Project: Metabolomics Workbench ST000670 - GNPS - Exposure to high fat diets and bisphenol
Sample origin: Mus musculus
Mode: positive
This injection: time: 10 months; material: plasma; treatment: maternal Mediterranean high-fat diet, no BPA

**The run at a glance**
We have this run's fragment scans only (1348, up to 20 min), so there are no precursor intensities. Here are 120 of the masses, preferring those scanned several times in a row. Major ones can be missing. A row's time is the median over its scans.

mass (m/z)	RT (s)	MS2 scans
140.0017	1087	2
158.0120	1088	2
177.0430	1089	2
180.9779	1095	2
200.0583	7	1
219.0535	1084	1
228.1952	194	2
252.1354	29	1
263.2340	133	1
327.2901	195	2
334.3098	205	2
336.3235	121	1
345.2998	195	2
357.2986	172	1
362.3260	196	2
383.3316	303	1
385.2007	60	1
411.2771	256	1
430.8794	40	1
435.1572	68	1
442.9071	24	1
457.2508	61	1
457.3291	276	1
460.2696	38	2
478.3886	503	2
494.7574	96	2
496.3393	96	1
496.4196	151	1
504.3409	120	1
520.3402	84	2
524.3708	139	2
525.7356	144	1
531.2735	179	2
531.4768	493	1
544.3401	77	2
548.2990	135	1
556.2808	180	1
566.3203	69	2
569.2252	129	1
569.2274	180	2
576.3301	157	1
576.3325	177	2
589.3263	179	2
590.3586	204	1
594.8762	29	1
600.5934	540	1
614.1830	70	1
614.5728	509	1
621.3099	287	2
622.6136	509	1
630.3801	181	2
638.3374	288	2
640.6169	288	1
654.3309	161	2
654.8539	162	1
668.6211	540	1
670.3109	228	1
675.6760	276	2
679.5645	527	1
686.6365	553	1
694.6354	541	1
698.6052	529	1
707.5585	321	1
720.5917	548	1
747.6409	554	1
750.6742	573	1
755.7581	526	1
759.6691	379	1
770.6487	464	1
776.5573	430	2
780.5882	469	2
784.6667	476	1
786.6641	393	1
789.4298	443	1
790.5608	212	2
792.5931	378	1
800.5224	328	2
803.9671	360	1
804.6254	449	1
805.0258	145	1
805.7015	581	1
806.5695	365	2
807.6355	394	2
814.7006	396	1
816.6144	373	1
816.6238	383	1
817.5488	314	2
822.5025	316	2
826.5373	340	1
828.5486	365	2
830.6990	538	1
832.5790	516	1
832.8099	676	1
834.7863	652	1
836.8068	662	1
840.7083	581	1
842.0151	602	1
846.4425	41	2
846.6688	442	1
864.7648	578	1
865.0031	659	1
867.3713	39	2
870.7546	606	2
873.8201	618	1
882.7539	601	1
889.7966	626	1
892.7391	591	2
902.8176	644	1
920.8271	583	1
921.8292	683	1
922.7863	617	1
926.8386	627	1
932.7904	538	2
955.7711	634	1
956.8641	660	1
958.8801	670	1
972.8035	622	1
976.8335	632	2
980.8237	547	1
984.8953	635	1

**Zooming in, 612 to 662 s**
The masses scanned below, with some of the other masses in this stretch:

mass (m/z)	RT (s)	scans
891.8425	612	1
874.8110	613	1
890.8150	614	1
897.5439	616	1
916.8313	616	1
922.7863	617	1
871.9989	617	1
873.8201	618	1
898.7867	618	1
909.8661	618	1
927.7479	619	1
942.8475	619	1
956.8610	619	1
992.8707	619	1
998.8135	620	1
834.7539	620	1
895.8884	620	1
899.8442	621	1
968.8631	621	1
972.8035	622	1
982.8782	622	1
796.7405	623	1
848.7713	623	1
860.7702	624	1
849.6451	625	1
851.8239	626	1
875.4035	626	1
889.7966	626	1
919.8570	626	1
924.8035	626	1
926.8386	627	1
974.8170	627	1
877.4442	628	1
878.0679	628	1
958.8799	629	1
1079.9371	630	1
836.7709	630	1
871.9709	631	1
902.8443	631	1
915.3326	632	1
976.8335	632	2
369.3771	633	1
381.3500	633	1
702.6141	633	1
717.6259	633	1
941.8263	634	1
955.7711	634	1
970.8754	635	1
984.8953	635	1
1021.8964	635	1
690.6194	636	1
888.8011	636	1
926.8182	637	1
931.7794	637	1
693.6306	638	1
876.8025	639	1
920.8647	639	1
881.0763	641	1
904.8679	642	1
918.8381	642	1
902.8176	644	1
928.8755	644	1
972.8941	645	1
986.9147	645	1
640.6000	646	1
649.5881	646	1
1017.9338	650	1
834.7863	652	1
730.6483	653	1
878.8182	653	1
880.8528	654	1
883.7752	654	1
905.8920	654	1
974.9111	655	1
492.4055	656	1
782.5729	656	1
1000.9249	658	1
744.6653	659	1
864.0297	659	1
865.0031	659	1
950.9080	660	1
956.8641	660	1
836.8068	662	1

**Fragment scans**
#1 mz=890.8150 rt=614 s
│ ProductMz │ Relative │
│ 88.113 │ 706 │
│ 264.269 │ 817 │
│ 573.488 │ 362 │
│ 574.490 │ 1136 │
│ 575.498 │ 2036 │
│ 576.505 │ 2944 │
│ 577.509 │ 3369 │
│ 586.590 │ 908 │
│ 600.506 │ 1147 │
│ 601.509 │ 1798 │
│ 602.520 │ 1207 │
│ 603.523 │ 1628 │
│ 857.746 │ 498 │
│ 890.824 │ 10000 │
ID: Composition C56H108NO6+; not identified further. This scan alone may not settle the call.

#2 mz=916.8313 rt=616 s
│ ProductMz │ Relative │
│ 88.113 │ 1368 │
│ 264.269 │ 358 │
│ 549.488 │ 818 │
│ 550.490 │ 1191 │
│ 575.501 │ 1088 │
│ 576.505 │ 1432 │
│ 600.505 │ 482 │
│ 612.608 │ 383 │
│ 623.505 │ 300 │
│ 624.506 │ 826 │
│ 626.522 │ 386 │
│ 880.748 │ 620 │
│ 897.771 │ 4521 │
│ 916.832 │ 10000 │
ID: Best ion formula, uncertain: C58H110NO6+.

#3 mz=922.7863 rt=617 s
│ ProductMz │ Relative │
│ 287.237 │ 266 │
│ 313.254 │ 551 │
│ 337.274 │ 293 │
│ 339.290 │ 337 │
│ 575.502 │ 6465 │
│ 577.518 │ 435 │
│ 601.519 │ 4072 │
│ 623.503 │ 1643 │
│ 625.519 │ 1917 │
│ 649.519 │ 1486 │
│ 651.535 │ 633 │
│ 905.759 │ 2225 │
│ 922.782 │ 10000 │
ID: Lipid: TG 56:7 (C59H100O6, [M+NH4]+). Only the total of carbons and double bonds is known.
Annotated peaks:
  287.237 C20H31O+
  313.254 C22H33O+
  337.274 C21H37O3+
  339.290 C21H39O3+
  575.502 C37H67O4+
  577.518 C37H69O4+
  601.519 C39H69O4+
  623.503 C41H67O4+
  625.519 C41H69O4+
  649.519 C43H69O4+
  651.535 C43H71O4+
  905.759 C59H101O6+ (loss of NH3)
  922.782 C59H104NO6+ (precursor)

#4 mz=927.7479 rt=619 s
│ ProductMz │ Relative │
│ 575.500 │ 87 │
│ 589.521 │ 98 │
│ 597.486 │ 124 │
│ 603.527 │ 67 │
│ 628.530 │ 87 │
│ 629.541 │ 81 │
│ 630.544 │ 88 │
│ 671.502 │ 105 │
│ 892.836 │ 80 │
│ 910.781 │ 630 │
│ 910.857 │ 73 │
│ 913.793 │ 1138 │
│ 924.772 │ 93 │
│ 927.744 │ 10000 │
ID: Elutes with scan 3, and together they fit one molecule, C59H100O6, as [M+NH4]+ there and [M+Na]+ here. So this ion is probably C59H100NaO6+.

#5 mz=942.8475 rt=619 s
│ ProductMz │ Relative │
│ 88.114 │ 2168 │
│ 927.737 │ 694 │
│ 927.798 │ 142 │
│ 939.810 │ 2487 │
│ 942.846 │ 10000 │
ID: Best ion formula, uncertain: C60H112NO6+.

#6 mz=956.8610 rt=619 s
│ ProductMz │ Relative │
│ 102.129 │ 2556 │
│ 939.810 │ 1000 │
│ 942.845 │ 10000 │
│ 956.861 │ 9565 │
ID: Best ion formula, uncertain: C61H114NO6+. Estimated probability 0.87. Class: Glycerolipids. This scan alone may not settle the call.
Annotated peaks:
  942.845 C60H112NO6+ (loss of CH2)
  956.861 C61H114NO6+ (precursor)

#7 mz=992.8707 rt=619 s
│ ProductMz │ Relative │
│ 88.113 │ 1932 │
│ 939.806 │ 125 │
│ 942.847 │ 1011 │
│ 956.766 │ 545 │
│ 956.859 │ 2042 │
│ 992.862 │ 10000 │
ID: Best ion formula, uncertain: C64H114NO6+. This scan alone may not settle the call.

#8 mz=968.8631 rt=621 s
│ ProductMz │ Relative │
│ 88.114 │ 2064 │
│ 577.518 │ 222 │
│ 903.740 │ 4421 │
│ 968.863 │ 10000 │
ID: Best ion formula, uncertain: C62H114NO6+. This scan alone may not settle the call.

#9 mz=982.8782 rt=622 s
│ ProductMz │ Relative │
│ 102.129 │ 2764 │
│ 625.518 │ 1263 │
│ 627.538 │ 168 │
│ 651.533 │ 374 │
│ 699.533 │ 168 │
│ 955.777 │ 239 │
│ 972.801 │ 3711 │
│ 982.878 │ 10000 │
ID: Best ion formula, uncertain: C63H116NO6+.

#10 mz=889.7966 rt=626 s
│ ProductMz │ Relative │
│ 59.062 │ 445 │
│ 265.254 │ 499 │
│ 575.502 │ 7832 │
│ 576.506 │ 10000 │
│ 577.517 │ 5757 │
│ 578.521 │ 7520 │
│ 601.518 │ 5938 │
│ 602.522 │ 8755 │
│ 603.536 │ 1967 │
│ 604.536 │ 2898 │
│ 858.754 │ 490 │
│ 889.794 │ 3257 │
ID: Best ion formula, uncertain: C55H105N2O6+. Another ion of the same compound would help confirm this. Estimated probability 0.83.
Annotated peaks:
  265.254 C18H33O+
  603.536 C39H71O4+
  858.754 C54H100NO6+ (loss of CH5N)
  889.794 C55H105N2O6+ (precursor)

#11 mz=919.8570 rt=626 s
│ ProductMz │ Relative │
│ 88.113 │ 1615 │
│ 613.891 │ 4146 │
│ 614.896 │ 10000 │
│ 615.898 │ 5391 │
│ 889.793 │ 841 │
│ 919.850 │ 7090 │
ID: Best ion formula, uncertain: C58H112NO6+. The selected precursor is its M+1 isotope peak.

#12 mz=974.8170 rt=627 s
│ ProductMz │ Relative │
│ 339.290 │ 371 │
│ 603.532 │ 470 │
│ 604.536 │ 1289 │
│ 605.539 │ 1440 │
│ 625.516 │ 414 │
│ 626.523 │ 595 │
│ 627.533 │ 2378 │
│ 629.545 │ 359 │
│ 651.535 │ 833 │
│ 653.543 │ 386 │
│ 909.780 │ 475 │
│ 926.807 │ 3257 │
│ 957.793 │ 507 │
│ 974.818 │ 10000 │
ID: Composition C63H108NO6+; not identified further. Estimated probability 0.95. Class: Glycerolipids.
Annotated peaks:
  339.290 C21H39O3+
  603.532 C39H71O4+
  605.539 C38H71NO4+•
  625.516 C41H69O4+
  627.533 C41H71O4+
  651.535 C43H71O4+
  909.780 C58H103NO6+•
  957.793 C63H105O6+ (loss of NH3)
  974.818 C63H108NO6+ (precursor)

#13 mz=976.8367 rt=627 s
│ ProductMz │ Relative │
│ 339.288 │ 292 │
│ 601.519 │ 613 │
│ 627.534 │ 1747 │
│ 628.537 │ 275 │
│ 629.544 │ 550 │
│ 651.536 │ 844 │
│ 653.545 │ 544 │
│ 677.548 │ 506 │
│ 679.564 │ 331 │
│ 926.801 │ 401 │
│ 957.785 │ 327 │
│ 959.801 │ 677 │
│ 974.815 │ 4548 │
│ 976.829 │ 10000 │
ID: Composition C63H110NO6+; not identified further.

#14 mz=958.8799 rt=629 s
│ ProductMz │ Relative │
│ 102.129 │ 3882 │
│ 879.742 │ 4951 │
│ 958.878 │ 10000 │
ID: Best ion formula, uncertain: C61H116NO6+.

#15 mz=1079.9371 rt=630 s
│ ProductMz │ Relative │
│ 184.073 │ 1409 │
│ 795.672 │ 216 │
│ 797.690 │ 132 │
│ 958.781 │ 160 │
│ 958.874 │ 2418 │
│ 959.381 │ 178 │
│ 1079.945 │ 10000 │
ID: Tentatively the lipid SM 60:3;O3 (C65H127N2O7P, [M+H]+). Estimated probability 0.63.
Annotated peaks:
  184.073 C5H15NO4P+
  795.672 C47H92N2O5P+
  797.690 C47H94N2O5P+
  1079.945 C65H128N2O7P+ (precursor)

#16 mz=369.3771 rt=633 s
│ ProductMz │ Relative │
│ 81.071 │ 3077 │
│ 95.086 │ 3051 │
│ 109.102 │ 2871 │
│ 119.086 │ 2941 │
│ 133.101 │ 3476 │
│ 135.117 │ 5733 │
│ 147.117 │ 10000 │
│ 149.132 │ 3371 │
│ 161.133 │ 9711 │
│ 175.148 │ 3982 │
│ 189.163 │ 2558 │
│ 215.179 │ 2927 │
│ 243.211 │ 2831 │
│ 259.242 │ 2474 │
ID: Fragments with one fitting formula: 161.133 C12H17+, 149.132 C11H17+, 147.117 C11H15+, 135.117 C10H15+, 133.101 C10H13+, 119.086 C9H11+, 109.102 C8H13+, 95.086 C7H11+.

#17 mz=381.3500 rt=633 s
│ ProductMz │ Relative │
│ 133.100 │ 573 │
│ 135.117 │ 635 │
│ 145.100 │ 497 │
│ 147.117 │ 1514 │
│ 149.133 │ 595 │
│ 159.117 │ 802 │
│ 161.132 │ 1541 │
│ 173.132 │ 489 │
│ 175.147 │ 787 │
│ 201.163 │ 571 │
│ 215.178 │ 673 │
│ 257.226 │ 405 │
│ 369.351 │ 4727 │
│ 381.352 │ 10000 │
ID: Best ion formula, uncertain: C28H45+. Estimated probability 0.70.
Annotated peaks:
  133.100 C10H13+
  135.117 C10H15+
  147.117 C11H15+
  149.133 C11H17+
  159.117 C12H15+
  161.132 C12H17+
  173.132 C13H17+
  175.147 C13H19+
  201.163 C15H21+
  215.178 C16H23+
  257.226 C19H29+
  381.352 C28H45+ (precursor)

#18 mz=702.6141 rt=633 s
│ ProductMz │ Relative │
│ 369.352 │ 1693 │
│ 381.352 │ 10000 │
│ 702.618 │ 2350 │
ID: [M+NH4]+ of C48H76O2; probably SE 28:2/20:4, CCC=CCC=CCC=CCC=CCCCCCCC(=O)OC1CCC2(C)C(=CCC3C2CCC2(C)C(C(C)C=CC(C)C(C)C)CCC32)C1 or a near isomer. Estimated probability 0.73. Class: Steroids and steroid derivatives.
Annotated peaks:
  369.352 C27H45+
  381.352 C28H45+
  702.618 C48H80NO2+ (precursor)

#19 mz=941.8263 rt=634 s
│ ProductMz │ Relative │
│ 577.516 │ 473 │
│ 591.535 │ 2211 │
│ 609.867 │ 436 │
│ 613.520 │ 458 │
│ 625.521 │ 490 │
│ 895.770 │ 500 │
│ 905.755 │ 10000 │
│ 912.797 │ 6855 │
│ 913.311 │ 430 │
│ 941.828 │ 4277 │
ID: Best ion formula, uncertain: C59H109N2O6+. Another ion of the same compound would help confirm this.

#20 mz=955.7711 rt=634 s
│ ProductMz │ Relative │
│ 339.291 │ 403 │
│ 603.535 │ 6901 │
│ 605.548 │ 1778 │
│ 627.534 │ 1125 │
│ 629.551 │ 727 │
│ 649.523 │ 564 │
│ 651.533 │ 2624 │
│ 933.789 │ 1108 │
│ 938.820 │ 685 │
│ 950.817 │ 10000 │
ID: Best ion formula, uncertain: C61H104NaO6+. Estimated probability 0.73.
Annotated peaks:
  339.291 C21H39O3+
  649.523 C43H69O4+

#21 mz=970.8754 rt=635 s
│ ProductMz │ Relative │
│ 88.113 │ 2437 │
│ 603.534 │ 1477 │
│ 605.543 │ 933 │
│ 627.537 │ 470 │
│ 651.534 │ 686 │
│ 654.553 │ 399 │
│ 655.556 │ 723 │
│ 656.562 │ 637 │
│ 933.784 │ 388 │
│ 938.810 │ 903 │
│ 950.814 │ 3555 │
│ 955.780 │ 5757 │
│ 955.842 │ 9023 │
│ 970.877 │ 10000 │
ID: Best ion formula, uncertain: C62H116NO6+. Much of the strong signal is not assigned to this ion.

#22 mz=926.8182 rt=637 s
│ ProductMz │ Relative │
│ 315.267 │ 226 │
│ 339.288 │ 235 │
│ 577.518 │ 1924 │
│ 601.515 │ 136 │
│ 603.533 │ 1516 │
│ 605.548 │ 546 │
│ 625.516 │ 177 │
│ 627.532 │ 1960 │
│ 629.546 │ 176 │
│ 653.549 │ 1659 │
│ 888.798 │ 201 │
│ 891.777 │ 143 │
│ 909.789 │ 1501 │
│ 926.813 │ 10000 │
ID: Lipid: TG 56:5 (C59H104O6, [M+NH4]+).
Annotated peaks:
  315.267 C22H35O+
  339.288 C21H39O3+
  577.518 C37H69O4+
  601.515 C39H69O4+
  603.533 C39H71O4+
  605.548 C39H73O4+
  625.516 C41H69O4+
  627.532 C41H71O4+
  629.546 C41H73O4+
  653.549 C43H73O4+
  888.798 C56H106NO6+ (loss of C3H2)
  891.777 C59H103O5+ (loss of H2O + NH3)
  909.789 C59H105O6+ (loss of NH3)
  926.813 C59H108NO6+ (precursor)

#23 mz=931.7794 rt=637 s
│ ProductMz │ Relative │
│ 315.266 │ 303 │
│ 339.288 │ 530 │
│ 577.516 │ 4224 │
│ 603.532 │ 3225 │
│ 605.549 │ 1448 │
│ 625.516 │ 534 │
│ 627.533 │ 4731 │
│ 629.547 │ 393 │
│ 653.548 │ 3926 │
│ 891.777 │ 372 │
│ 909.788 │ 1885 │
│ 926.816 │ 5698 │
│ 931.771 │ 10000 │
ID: Comes out with scan 22, and together they fit one molecule, C59H104O6, as [M+NH4]+ there and [M+Na]+ here. So this ion is probably C59H104NaO6+.
Annotated peaks:
  315.266 C20H36NaO+
  931.771 C59H104NaO6+ (precursor)

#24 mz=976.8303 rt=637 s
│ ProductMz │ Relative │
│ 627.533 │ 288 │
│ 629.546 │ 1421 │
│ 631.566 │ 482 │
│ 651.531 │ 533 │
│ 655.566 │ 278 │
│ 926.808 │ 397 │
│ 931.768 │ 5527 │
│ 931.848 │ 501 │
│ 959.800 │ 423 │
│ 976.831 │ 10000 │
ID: Composition C63H110NO6+; not identified further.

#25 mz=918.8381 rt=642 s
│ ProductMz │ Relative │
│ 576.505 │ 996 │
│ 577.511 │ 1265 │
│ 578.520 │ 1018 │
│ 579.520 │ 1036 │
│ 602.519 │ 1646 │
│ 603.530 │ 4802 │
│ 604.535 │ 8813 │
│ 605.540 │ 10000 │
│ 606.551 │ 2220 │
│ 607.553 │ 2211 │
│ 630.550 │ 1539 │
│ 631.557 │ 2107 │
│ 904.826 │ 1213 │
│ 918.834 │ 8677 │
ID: Best ion formula, uncertain: C58H110NO6+. The selected precursor is its M+2 isotope peak.

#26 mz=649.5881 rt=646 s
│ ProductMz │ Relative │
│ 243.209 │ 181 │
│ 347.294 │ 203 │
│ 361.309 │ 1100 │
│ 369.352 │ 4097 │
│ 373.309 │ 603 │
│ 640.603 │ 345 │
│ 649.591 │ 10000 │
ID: Tentatively the lipid CE 18:2 (C45H76O2, [M+H]+). Estimated probability 0.56.
Annotated peaks:
  347.294 C23H39O2+
  361.309 C24H41O2+
  369.352 C27H45+
  373.309 C25H41O2+
  649.591 C45H77O2+ (precursor)

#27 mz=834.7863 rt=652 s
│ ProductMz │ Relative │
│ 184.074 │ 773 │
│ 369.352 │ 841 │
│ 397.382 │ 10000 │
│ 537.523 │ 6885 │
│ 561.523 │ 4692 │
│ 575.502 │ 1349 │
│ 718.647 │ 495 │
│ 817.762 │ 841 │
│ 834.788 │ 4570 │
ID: Best ion formula, uncertain: C53H104NO5+.
Annotated peaks:
  369.352 C27H45+
  397.382 C29H49+
  537.523 C35H69O3+
  561.523 C37H69O3+
  817.762 C53H101O5+ (loss of NH3)
  834.788 C53H104NO5+ (precursor)

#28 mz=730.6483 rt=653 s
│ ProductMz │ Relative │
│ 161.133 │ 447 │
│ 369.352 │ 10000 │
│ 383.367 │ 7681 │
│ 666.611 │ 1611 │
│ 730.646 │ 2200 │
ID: CE 23:5, C50H80O2, [M+NH4]+; cholesteryl ester by its class-specific fragments.
Annotated peaks:
  161.133 C12H17+
  369.352 C27H45+
  383.367 C28H47+
  666.611 C49H78+•
  730.646 C50H84NO2+ (precursor)

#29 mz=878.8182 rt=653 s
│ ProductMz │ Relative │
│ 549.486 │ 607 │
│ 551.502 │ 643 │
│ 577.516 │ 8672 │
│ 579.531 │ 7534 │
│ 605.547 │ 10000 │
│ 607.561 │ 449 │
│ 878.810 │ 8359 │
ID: Lipid: TG 52:1 (C55H104O6, [M+NH4]+).
Annotated peaks:
  549.486 C35H65O4+
  551.502 C35H67O4+
  577.516 C37H69O4+
  579.531 C37H71O4+
  605.547 C39H73O4+
  878.810 C55H108NO6+ (precursor)

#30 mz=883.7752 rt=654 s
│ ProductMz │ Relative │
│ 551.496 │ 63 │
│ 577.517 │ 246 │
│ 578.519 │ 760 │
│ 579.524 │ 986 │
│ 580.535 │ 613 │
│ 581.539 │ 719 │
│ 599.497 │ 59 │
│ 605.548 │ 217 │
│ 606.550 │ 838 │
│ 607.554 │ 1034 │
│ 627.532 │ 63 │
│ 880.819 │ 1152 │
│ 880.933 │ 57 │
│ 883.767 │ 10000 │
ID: Appears at about the same time as scan 29, and together they fit one molecule, C55H104O6, as [M+NH4]+ there and [M+Na]+ here. So this ion is probably C55H104NaO6+.

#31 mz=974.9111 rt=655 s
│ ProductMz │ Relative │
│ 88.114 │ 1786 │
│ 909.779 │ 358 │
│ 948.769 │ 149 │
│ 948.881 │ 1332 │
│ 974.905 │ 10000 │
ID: Best ion formula, uncertain: C62H120NO6+. This scan alone may not settle the call.

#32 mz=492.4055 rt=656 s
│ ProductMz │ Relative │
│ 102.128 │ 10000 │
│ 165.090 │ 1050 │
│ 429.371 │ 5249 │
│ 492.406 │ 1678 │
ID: Best ion formula, uncertain: C30H54NO4+. This scan alone may not settle the call. Estimated probability 0.72.
Annotated peaks:
  102.128 C6H16N+
  165.090 C10H13O2+
  429.371 C29H49O2+ (loss of CH5NO2)
  492.406 C30H54NO4+ (precursor)

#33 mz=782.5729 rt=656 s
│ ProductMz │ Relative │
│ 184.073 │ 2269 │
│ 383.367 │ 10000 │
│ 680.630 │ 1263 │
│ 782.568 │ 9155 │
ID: C44H81NO8P+; most likely C44H80NO8P as [M+H]+. No structure assigned. Estimated probability 0.84. Class: Glycerophospholipids. This scan alone may not settle the call.
Annotated peaks:
  184.073 C5H15NO4P+
  383.367 C28H47+
  782.568 C44H81NO8P+ (precursor)

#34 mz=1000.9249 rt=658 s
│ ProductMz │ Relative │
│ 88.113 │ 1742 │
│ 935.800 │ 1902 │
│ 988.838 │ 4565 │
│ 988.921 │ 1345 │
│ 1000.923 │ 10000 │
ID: Composition C64H122NO6+; not identified further. This scan alone may not settle the call.

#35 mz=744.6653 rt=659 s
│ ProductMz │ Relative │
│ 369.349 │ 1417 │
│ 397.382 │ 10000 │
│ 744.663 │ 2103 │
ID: Best ion formula, uncertain: C51H86NO2+. Estimated probability 0.82.
Annotated peaks:
  369.349 C27H45+
  397.382 C29H49+
  744.663 C51H86NO2+ (precursor)

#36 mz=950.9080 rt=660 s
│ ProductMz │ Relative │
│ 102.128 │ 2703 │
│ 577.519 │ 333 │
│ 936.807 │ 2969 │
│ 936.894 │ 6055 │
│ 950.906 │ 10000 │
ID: Best ion formula, uncertain: C60H120NO6+. Estimated probability 0.77.
Annotated peaks:
  936.894 C59H118NO6+ (loss of CH2)
  950.906 C60H120NO6+ (precursor)

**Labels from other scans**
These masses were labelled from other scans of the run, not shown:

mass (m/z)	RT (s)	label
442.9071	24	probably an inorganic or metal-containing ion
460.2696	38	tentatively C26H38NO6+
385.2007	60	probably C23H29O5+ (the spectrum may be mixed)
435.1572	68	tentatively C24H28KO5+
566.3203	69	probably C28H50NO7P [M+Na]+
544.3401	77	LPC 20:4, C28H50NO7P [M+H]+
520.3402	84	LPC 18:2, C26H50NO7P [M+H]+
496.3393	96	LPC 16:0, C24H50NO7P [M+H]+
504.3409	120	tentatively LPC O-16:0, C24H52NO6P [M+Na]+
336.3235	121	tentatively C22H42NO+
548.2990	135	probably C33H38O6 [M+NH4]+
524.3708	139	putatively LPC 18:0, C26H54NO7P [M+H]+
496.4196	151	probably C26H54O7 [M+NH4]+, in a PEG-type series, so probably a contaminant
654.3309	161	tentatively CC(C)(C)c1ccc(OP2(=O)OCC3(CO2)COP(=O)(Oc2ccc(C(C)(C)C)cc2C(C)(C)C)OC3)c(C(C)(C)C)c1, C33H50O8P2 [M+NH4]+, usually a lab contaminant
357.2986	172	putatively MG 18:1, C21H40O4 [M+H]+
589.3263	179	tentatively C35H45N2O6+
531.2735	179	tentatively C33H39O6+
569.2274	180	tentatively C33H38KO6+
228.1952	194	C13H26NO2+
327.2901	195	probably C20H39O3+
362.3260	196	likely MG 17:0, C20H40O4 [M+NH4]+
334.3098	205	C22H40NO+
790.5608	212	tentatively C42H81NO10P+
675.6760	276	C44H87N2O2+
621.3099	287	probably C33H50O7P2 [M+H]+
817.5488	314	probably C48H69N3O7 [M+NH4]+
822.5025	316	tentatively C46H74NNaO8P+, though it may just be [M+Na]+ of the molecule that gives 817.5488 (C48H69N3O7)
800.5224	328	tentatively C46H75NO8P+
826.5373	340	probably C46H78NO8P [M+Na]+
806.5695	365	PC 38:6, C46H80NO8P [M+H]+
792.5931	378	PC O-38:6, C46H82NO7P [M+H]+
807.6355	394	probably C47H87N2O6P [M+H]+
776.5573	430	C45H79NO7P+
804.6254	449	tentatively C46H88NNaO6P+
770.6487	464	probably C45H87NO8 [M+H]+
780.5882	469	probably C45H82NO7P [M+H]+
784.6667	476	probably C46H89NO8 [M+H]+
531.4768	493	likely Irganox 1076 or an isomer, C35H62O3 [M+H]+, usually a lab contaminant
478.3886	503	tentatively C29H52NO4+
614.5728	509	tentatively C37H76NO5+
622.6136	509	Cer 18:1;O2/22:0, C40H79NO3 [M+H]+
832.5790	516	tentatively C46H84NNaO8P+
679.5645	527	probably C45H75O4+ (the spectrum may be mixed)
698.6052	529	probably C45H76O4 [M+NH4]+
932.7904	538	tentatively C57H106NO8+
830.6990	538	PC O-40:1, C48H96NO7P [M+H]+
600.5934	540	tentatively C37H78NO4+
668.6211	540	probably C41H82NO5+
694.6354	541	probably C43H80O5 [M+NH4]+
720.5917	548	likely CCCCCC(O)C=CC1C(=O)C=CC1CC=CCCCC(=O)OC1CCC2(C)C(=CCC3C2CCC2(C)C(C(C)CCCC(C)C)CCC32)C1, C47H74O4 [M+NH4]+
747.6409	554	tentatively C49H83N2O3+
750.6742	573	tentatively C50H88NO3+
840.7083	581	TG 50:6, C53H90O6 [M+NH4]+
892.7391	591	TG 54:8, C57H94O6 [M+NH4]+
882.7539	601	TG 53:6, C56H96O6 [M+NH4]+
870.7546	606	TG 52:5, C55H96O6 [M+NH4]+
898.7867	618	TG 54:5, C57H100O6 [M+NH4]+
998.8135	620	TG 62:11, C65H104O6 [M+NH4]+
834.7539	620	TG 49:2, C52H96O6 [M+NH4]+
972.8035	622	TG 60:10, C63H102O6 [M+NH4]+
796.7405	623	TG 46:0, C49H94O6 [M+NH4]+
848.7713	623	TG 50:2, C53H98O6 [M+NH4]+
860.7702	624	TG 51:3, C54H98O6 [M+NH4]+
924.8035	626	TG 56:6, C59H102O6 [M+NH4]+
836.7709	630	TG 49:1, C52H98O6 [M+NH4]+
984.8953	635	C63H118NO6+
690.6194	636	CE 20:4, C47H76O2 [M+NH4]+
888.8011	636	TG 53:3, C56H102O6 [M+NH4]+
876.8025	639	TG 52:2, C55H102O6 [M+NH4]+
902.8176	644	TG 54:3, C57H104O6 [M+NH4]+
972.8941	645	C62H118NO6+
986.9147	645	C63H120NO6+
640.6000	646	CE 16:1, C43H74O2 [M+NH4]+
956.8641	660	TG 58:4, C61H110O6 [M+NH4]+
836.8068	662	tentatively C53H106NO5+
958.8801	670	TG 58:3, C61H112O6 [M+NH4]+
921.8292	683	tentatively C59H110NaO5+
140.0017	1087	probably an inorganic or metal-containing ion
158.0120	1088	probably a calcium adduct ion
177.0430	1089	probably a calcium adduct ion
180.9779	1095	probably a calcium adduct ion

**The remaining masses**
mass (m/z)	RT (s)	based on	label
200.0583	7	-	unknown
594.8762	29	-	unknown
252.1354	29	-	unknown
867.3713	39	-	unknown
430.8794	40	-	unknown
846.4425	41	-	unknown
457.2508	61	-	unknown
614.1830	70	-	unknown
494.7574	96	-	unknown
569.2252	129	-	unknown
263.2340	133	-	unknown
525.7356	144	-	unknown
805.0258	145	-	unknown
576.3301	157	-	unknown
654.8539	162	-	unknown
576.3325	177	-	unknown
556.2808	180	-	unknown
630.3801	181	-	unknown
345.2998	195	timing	probably [M+H]+ of the molecule that gives 362.3260 (likely MG 17:0)
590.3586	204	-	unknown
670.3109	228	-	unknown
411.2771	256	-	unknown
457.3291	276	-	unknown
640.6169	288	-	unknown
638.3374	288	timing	probably [M+NH4]+ of the molecule that gives 621.3099 (C33H50O7P2)
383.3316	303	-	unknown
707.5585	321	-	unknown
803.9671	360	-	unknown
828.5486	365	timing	probably [M+Na]+ of the molecule that gives 806.5695 (PC 38:6)
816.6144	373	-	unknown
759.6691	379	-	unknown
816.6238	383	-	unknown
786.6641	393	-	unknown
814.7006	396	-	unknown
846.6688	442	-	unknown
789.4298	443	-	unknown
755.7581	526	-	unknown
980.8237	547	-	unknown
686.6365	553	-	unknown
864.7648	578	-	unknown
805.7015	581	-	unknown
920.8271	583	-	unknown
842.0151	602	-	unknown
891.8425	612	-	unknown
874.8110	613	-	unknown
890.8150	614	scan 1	probably C56H108NO6+
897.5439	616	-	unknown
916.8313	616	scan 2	tentatively C58H110NO6+
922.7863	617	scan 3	TG 56:7, C59H100O6 [M+NH4]+
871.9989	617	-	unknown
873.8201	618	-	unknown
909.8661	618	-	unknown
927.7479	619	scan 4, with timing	probably [M+Na]+ of the molecule that gives 922.7863 (TG 56:7)
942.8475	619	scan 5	tentatively C60H112NO6+
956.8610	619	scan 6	tentatively C61H114NO6+
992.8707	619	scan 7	tentatively C64H114NO6+
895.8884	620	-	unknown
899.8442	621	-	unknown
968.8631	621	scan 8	tentatively C62H114NO6+
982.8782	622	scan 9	tentatively C63H116NO6+
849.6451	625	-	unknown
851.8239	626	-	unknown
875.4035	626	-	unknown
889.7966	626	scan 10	tentatively C55H105N2O6+
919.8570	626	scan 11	perhaps an isotope peak of C58H112NO6+
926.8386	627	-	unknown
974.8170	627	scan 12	C63H108NO6+
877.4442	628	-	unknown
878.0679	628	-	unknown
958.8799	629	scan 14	tentatively C61H116NO6+
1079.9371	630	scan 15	tentatively SM 60:3;O3, C65H127N2O7P [M+H]+
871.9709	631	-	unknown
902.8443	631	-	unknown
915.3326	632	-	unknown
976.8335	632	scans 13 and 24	probably C63H110NO6+
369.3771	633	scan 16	unknown
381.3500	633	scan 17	tentatively C28H45+
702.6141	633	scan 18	likely SE 28:2/20:4 or an isomer, C48H76O2 [M+NH4]+
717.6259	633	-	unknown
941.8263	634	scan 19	tentatively C59H109N2O6+
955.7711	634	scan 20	tentatively C61H104NaO6+
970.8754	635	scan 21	tentatively C62H116NO6+ (the spectrum may be mixed)
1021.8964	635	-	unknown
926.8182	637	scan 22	TG 56:5, C59H104O6 [M+NH4]+
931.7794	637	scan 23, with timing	probably [M+Na]+ of the molecule that gives 926.8182 (TG 56:5)
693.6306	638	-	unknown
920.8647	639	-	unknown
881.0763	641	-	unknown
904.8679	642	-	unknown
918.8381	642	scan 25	perhaps an isotope peak of C58H110NO6+
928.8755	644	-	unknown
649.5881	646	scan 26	tentatively CE 18:2, C45H76O2 [M+H]+
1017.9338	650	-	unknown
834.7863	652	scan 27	tentatively C53H104NO5+
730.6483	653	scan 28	CE 23:5, C50H80O2 [M+NH4]+
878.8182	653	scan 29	TG 52:1, C55H104O6 [M+NH4]+
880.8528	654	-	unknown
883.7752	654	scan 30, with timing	probably [M+Na]+ of the molecule that gives 878.8182 (TG 52:1)
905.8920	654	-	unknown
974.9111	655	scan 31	tentatively C62H120NO6+
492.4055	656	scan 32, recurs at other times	tentatively C30H54NO4+ (perhaps background, or a peak's tail)
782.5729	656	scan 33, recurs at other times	probably C44H80NO8P [M+H]+ (perhaps background, or a peak's tail)
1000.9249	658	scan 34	probably C64H122NO6+
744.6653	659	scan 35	tentatively C51H86NO2+
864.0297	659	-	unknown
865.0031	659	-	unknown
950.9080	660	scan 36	tentatively C60H120NO6+
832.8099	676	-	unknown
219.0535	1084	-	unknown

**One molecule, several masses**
- At 196 s, 2 masses probably come from one molecule, likely MG 17:0 (C20H40O4): 362.3260 [M+NH4]+ and 345.2998 [M+H]+.
- At 287 s, 2 masses probably come from one molecule, C33H50O7P2: 621.3099 [M+H]+ and 638.3374 [M+NH4]+.
- At 365 s, 2 masses probably come from one molecule, PC 38:6 (C46H80NO8P): 806.5695 [M+H]+ and 828.5486 [M+Na]+.
- At 617 s, 2 masses probably come from one molecule, TG 56:7 (C59H100O6): 922.7863 [M+NH4]+ and 927.7479 [M+Na]+.
- At 637 s, 2 masses probably come from one molecule, TG 56:5 (C59H104O6): 926.8182 [M+NH4]+ and 931.7794 [M+Na]+.
- At 653 s, 2 masses probably come from one molecule, TG 52:1 (C55H104O6): 878.8182 [M+NH4]+ and 883.7752 [M+Na]+.